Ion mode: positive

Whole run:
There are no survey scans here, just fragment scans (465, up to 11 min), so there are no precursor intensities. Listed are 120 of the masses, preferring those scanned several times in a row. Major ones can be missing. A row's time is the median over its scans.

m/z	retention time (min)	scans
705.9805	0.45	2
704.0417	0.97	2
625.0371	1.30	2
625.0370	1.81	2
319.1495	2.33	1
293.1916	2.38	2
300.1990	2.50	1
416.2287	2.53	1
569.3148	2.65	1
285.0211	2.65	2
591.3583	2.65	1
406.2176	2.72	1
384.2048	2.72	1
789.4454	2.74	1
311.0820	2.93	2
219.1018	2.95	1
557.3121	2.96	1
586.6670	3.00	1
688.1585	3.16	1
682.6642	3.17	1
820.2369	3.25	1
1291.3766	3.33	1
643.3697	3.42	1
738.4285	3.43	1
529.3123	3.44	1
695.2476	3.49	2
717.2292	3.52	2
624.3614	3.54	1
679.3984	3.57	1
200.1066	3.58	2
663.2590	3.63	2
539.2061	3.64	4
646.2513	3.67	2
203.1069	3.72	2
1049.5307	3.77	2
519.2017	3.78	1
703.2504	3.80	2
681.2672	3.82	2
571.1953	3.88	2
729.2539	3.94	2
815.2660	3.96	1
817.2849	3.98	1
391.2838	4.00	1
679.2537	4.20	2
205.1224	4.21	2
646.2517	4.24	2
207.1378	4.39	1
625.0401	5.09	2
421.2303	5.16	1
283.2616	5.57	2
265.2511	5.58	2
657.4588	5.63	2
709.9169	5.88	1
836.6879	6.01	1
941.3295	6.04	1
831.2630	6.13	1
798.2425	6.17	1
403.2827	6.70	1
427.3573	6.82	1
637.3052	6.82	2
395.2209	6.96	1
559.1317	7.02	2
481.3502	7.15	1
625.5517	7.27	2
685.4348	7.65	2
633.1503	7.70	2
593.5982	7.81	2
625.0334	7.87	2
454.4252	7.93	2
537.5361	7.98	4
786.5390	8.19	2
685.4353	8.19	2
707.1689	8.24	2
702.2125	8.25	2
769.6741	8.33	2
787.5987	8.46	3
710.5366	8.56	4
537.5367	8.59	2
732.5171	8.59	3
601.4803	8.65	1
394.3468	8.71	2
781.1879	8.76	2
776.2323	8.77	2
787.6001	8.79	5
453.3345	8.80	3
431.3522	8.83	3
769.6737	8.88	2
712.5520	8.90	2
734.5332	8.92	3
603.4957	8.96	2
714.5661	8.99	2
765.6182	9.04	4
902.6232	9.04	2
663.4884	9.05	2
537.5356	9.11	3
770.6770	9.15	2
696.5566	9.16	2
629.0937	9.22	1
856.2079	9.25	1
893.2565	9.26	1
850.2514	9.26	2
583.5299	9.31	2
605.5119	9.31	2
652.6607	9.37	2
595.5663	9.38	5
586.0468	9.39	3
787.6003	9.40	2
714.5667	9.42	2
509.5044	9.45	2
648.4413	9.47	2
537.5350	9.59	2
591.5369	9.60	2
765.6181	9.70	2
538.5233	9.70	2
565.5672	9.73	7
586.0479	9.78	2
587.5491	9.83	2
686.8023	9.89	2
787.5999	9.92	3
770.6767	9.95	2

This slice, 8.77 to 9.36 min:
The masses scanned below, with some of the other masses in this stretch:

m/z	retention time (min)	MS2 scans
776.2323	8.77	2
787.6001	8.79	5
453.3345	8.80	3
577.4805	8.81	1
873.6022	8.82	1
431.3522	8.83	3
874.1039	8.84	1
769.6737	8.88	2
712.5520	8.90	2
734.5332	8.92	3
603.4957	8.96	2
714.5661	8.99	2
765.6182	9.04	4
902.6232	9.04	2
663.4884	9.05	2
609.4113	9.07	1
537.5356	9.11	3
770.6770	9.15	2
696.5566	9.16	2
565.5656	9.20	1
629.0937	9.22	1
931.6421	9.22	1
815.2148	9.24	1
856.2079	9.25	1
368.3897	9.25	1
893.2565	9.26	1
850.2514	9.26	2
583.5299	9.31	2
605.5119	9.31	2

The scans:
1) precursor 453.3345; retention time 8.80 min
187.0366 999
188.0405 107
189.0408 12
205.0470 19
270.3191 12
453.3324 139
Ion formula probably C28H46NaO3+.
Structure candidates for C28H46O3 [M+Na]+, most likely first: Cc1c(O)cc2c(c1C=O)OC(C)(CCCC(C)CCCC(C)CCCC(C)C)CC2 0.11 | Cc1cc(O)c(C=O)c2c1OC(C)(CCCC(C)CCCC(C)CCCC(C)C)CC2 0.10 | CC(=O)c1c(O)ccc2c1OC(C)(CCCC(C)CCCC(C)CCCC(C)C)CC2 0.06 | CC(=O)c1cc2c(cc1O)OC(C)(CCCC(C)CCCC(C)CCCC(C)C)CC2 0.04 | other 0.69
Annotated peaks: m/z 453.3324 C28H46NaO3+ (precursor) | m/z 187.0366 C9H8NaO3+

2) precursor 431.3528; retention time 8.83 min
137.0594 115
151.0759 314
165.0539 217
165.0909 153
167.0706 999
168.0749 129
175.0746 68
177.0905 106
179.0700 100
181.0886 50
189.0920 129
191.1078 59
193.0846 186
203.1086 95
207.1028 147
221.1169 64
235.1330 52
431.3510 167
Ion C28H47O3+, likely [M+H]+ of C28H46O3; structure open.
Structure candidates for C28H46O3 [M+H]+, most likely first: CC1=C(C)C2=C(CCC(C)(CCCC(C)CCCC(C)CCCC(C)C)O2)C(=O)C1=O 0.11 | CC(=CCC1=C(O)C(C)=C(C)C(=O)C1=O)CCCC(C)CCCC(C)CCCC(C)C 0.06 | Cc1c(O)cc2c(c1C)OC(C)(CCCC(C)CCCC(C)CCCC(C)C)CC2=O 0.05 | Cc1c(O)cc2c(c1C=O)OC(C)(CCCC(C)CCCC(C)CCCC(C)C)CC2 0.03 | other 0.75
Annotated peaks: m/z 431.3510 C28H47O3+ (precursor) | m/z 235.1330 C14H19O3+ | m/z 221.1169 C13H17O3+ | m/z 189.0920 C12H13O2+ | m/z 179.0700 C10H11O3+ | m/z 177.0905 C11H13O2+ | m/z 175.0746 C11H11O2+ | m/z 167.0706 C9H11O3+ | m/z 165.0909 C10H13O2+ | m/z 165.0539 C9H9O3+ | m/z 151.0759 C9H11O2+ | m/z 137.0594 C8H9O2+

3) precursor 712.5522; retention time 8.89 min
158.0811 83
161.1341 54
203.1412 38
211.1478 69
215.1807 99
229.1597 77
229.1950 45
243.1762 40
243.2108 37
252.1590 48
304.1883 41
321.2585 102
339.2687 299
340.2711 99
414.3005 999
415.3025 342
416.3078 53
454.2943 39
[M+H]+ of C44H73NO6; a weak lead is CCCCCC=CCC=CCCCCCCCC(=O)OC1CCC2(C)C(CCC3C2CC(O)C2(C)C(C(C)CCC(=O)NCC(=O)O)CCC32)C1 or something close to it. Likely class: Steroids and steroid derivatives.
Annotated peaks: m/z 414.3005 C26H40NO3+ | m/z 339.2687 C24H35O+ | m/z 321.2585 C24H33+ | m/z 252.1590 C14H22NO3+ | m/z 229.1950 C17H25+ | m/z 229.1597 C16H21O+ | m/z 211.1478 C16H19+ | m/z 158.0811 C7H12NO3+

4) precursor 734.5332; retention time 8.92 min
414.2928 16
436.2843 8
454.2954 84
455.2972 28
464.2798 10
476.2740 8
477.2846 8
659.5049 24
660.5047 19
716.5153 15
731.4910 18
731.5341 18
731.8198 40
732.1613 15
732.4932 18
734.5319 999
Elutes with scan 3, and the two masses fit one molecule, C44H73NO6, as [M+H]+ there and [M+Na]+ here. That would make the ion C44H73NNaO6+.

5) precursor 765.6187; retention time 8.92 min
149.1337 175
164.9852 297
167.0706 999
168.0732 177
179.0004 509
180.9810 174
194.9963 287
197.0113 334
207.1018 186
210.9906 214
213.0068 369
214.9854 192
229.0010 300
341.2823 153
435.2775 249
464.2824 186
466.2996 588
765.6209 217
No formula scored well. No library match.

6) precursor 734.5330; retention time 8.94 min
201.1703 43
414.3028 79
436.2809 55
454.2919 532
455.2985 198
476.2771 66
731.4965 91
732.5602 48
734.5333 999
Appears at about the same time as scan 3, and together they fit one molecule, C44H73NO6, as [M+H]+ there and [M+Na]+ here. So this ion is probably C44H73NNaO6+.
Structure candidates for C44H73NO6 [M+Na]+, most likely first: CCCCCC=CCC=CCCCCCCCC(=O)OC1CCC2(C)C(CCC3C2CC(O)C2(C)C(C(C)CCC(=O)NCC(=O)O)CCC32)C1 0.39 | CCCCCC=CCC=CCCCCCCCC(=O)OC1CCC2(C)C(C1)CC(O)C1C2CCC2(C)C(C(C)CCC(=O)NCC(=O)O)CCC12 (in silico) 0.05 | other 0.56
Annotated peaks: m/z 734.5333 C44H73NNaO6+ (precursor) | m/z 476.2771 C28H39NNaO4+ | m/z 454.2919 C26H41NNaO4+ | m/z 436.2809 C26H39NNaO3+

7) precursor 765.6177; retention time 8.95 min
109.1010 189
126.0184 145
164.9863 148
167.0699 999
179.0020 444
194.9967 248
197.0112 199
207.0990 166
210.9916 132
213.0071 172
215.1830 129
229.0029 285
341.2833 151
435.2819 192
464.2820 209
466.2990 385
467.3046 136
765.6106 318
By mass alone: 126.0184 C5H4NO3+, 109.1010 C8H13+. No formula scored well. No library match.

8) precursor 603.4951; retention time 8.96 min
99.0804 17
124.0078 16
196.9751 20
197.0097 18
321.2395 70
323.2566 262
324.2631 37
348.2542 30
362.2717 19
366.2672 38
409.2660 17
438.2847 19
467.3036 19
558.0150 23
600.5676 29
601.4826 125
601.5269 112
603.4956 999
Ion C36H68NaO5+, likely [M+Na]+ of C36H68O5; structure open. A better scan would help confirm this.
Structure candidates for C36H68O5 [M+Na]+, most likely first: 12-[(Z,12R)-12-hydroxyoctadec-9-enoyl]oxyoctadecanoic acid, CCCCCCC(O)CC=CCCCCCCCC(=O)OC(CCCCCC)CCCCCCCCCCC(=O)O 0.23 | [(Z,12R)-12-hydroxyoctadec-9-enoyl] 12-hydroxyoctadecanoate, CCCCCCC(O)CC=CCCCCCCCC(=O)OC(=O)CCCCCCCCCCC(O)CCCCCC 0.06 | other 0.71
Annotated peaks: m/z 603.4956 C36H68NaO5+ (precursor) | m/z 323.2566 C18H36NaO3+ | m/z 321.2395 C18H34NaO3+ | m/z 99.0804 C6H11O+

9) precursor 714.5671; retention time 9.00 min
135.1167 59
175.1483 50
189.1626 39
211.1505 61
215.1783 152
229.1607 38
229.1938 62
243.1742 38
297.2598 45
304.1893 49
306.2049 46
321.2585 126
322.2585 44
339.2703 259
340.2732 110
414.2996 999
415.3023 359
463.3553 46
Ion C44H76NO6+, likely [M+H]+ of C44H75NO6; structure open. Likely class: Steroids and steroid derivatives. A better scan would help confirm this.
Structure candidates for C44H75NO6 [M+H]+, most likely first: CCCCCCCCC=CCCCCCCCC(=O)OC1CCC2(C)C(CCC3C2CC(O)C2(C)C(C(C)CCC(=O)NCC(=O)O)CCC32)C1 (in silico) 0.12 | other 0.88
Annotated peaks: m/z 414.2996 C26H40NO3+ | m/z 322.2585 C16H36NO5+ | m/z 321.2585 C24H33+ | m/z 175.1483 C13H19+ | m/z 135.1167 C10H15+

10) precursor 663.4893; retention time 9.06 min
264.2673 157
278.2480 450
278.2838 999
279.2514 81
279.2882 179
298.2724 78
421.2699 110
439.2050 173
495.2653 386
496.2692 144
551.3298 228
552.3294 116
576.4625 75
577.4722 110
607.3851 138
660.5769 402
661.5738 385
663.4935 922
Ion formula probably C36H68N2NaO7+. A better scan would help confirm this.

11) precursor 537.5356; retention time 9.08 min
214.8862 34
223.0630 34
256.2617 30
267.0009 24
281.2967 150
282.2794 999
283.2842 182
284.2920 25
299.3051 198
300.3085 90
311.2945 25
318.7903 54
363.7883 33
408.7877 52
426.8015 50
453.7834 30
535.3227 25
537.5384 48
[M+H]+ of C34H68N2O2; a weak lead is N-[2-(hexadecanoylamino)ethyl]hexadecanamide, CCCCCCCCCCCCCCCC(=O)NCCNC(=O)CCCCCCCCCCCCCCC or something close to it. Likely class: Fatty Acyls.
Annotated peaks: m/z 537.5384 C34H69N2O2+ (precursor) | m/z 299.3051 C18H39N2O+ | m/z 282.2794 C18H36NO+

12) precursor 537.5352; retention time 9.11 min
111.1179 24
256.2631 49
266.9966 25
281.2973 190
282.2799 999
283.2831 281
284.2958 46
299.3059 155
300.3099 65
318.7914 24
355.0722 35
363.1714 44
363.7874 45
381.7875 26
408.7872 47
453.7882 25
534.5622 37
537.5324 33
Ion C34H69N2O2+, likely [M+H]+ of C34H68N2O2; structure open. A better scan would help confirm this.
Structure candidates for C34H68N2O2 [M+H]+, most likely first: N-[2-(hexadecanoylamino)ethyl]hexadecanamide, CCCCCCCCCCCCCCCC(=O)NCCNC(=O)CCCCCCCCCCCCCCC 0.25 | 2-hexyl-N-[2-(2-hexyldecanoylamino)ethyl]decanamide, CCCCCCCCC(CCCCCC)C(=O)NCCNC(=O)C(CCCCCC)CCCCCCCC 0.06 | other 0.69
Annotated peaks: m/z 537.5324 C34H69N2O2+ (precursor) | m/z 299.3059 C18H39N2O+ | m/z 284.2958 C18H38NO+ | m/z 282.2799 C18H36NO+ | m/z 256.2631 C16H34NO+

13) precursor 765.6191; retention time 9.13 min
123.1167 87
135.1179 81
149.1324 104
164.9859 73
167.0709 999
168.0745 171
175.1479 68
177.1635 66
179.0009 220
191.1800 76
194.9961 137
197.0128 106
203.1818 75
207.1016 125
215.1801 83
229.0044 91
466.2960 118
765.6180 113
By mass alone: 167.0709 C9H11O3+, 149.1324 C11H17+, 123.1167 C9H15+. No formula scored well. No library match.

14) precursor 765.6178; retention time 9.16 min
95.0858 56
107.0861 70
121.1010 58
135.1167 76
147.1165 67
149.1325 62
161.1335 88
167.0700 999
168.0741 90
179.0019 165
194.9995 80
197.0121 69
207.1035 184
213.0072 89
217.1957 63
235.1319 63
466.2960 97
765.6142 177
By mass alone: 149.1325 C11H17+, 147.1165 C11H15+, 135.1167 C10H15+, 121.1010 C9H13+, 107.0861 C8H11+, 95.0858 C7H11+. No formula scored well. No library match.

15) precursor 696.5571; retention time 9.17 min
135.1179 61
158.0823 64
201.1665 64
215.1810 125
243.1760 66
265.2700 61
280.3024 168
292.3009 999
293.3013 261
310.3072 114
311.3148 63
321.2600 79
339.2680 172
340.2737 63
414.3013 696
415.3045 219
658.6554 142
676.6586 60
Ion formula probably C44H74NO5+. Likely class: Steroids and steroid derivatives.
Annotated peaks: m/z 414.3013 C26H40NO3+ | m/z 339.2680 C24H35O+ | m/z 292.3009 C20H38N+ | m/z 135.1179 C10H15+

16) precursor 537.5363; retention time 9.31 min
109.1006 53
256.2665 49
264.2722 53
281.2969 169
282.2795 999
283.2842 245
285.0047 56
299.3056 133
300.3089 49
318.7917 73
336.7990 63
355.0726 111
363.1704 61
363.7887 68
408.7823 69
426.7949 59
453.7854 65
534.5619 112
[M+H]+ of C34H68N2O2; a weak lead is N-[2-(hexadecanoylamino)ethyl]hexadecanamide, CCCCCCCCCCCCCCCC(=O)NCCNC(=O)CCCCCCCCCCCCCCC or something close to it. A better scan would help confirm this.
Annotated peaks: m/z 299.3056 C18H39N2O+ | m/z 282.2795 C18H36NO+ | m/z 109.1006 C8H13+

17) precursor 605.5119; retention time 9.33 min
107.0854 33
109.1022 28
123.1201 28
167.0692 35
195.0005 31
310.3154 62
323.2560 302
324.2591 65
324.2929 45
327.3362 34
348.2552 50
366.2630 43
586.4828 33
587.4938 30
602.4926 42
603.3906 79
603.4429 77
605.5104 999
The ion is C36H70NaO5+. Another ion of the same compound would help confirm this.

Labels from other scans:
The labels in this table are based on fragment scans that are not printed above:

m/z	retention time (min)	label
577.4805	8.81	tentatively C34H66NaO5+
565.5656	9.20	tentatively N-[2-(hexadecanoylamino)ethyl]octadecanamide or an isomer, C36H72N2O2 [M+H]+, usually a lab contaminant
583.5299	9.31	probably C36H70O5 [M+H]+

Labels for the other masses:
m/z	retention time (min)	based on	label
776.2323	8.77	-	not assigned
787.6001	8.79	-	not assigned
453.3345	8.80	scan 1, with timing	probably [M+Na]+ of the molecule that gives 431.3522 (C28H46O3)
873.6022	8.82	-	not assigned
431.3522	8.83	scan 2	probably C28H46O3 [M+H]+
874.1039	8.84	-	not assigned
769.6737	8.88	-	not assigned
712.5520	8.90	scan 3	tentatively CCCCCC=CCC=CCCCCCCCC(=O)OC1CCC2(C)C(CCC3C2CC(O)C2(C)C(C(C)CCC(=O)NCC(=O)O)CCC32)C1 or an isomer, C44H73NO6 [M+H]+
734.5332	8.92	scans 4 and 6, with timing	probably [M+Na]+ of the molecule that gives 712.5520 (C44H73NO6)
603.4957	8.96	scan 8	probably C36H68O5 [M+Na]+
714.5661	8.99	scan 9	probably C44H75NO6 [M+H]+
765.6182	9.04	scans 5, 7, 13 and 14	not assigned
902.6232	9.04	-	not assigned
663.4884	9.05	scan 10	tentatively C36H68N2NaO7+
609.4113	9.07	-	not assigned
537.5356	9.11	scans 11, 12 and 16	tentatively N-[2-(hexadecanoylamino)ethyl]hexadecanamide or an isomer, C34H68N2O2 [M+H]+, usually a lab contaminant
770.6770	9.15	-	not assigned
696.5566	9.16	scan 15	tentatively C44H74NO5+
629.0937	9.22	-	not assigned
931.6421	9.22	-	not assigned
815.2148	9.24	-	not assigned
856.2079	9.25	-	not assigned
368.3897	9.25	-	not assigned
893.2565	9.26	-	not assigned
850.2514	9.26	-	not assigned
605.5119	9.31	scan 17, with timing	probably [M+Na]+ of the molecule that gives 583.5299 (C36H70O5)

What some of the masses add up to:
- At 8.83 min, 2 masses probably come from one molecule, C28H46O3: 431.3522 [M+H]+ and 453.3345 [M+Na]+.
- At 8.90 min, 2 masses probably come from one molecule, tentatively CCCCCC=CCC=CCCCCCCCC(=O)OC1CCC2(C)C(CCC3C2CC(O)C2(C)C(C(C)CCC(=O)NCC(=O)O)CCC32)C1 or an isomer (C44H73NO6): 712.5520 [M+H]+ and 734.5332 [M+Na]+.
- At 9.31 min, 2 masses probably come from one molecule, C36H70O5: 583.5299 [M+H]+ and 605.5119 [M+Na]+.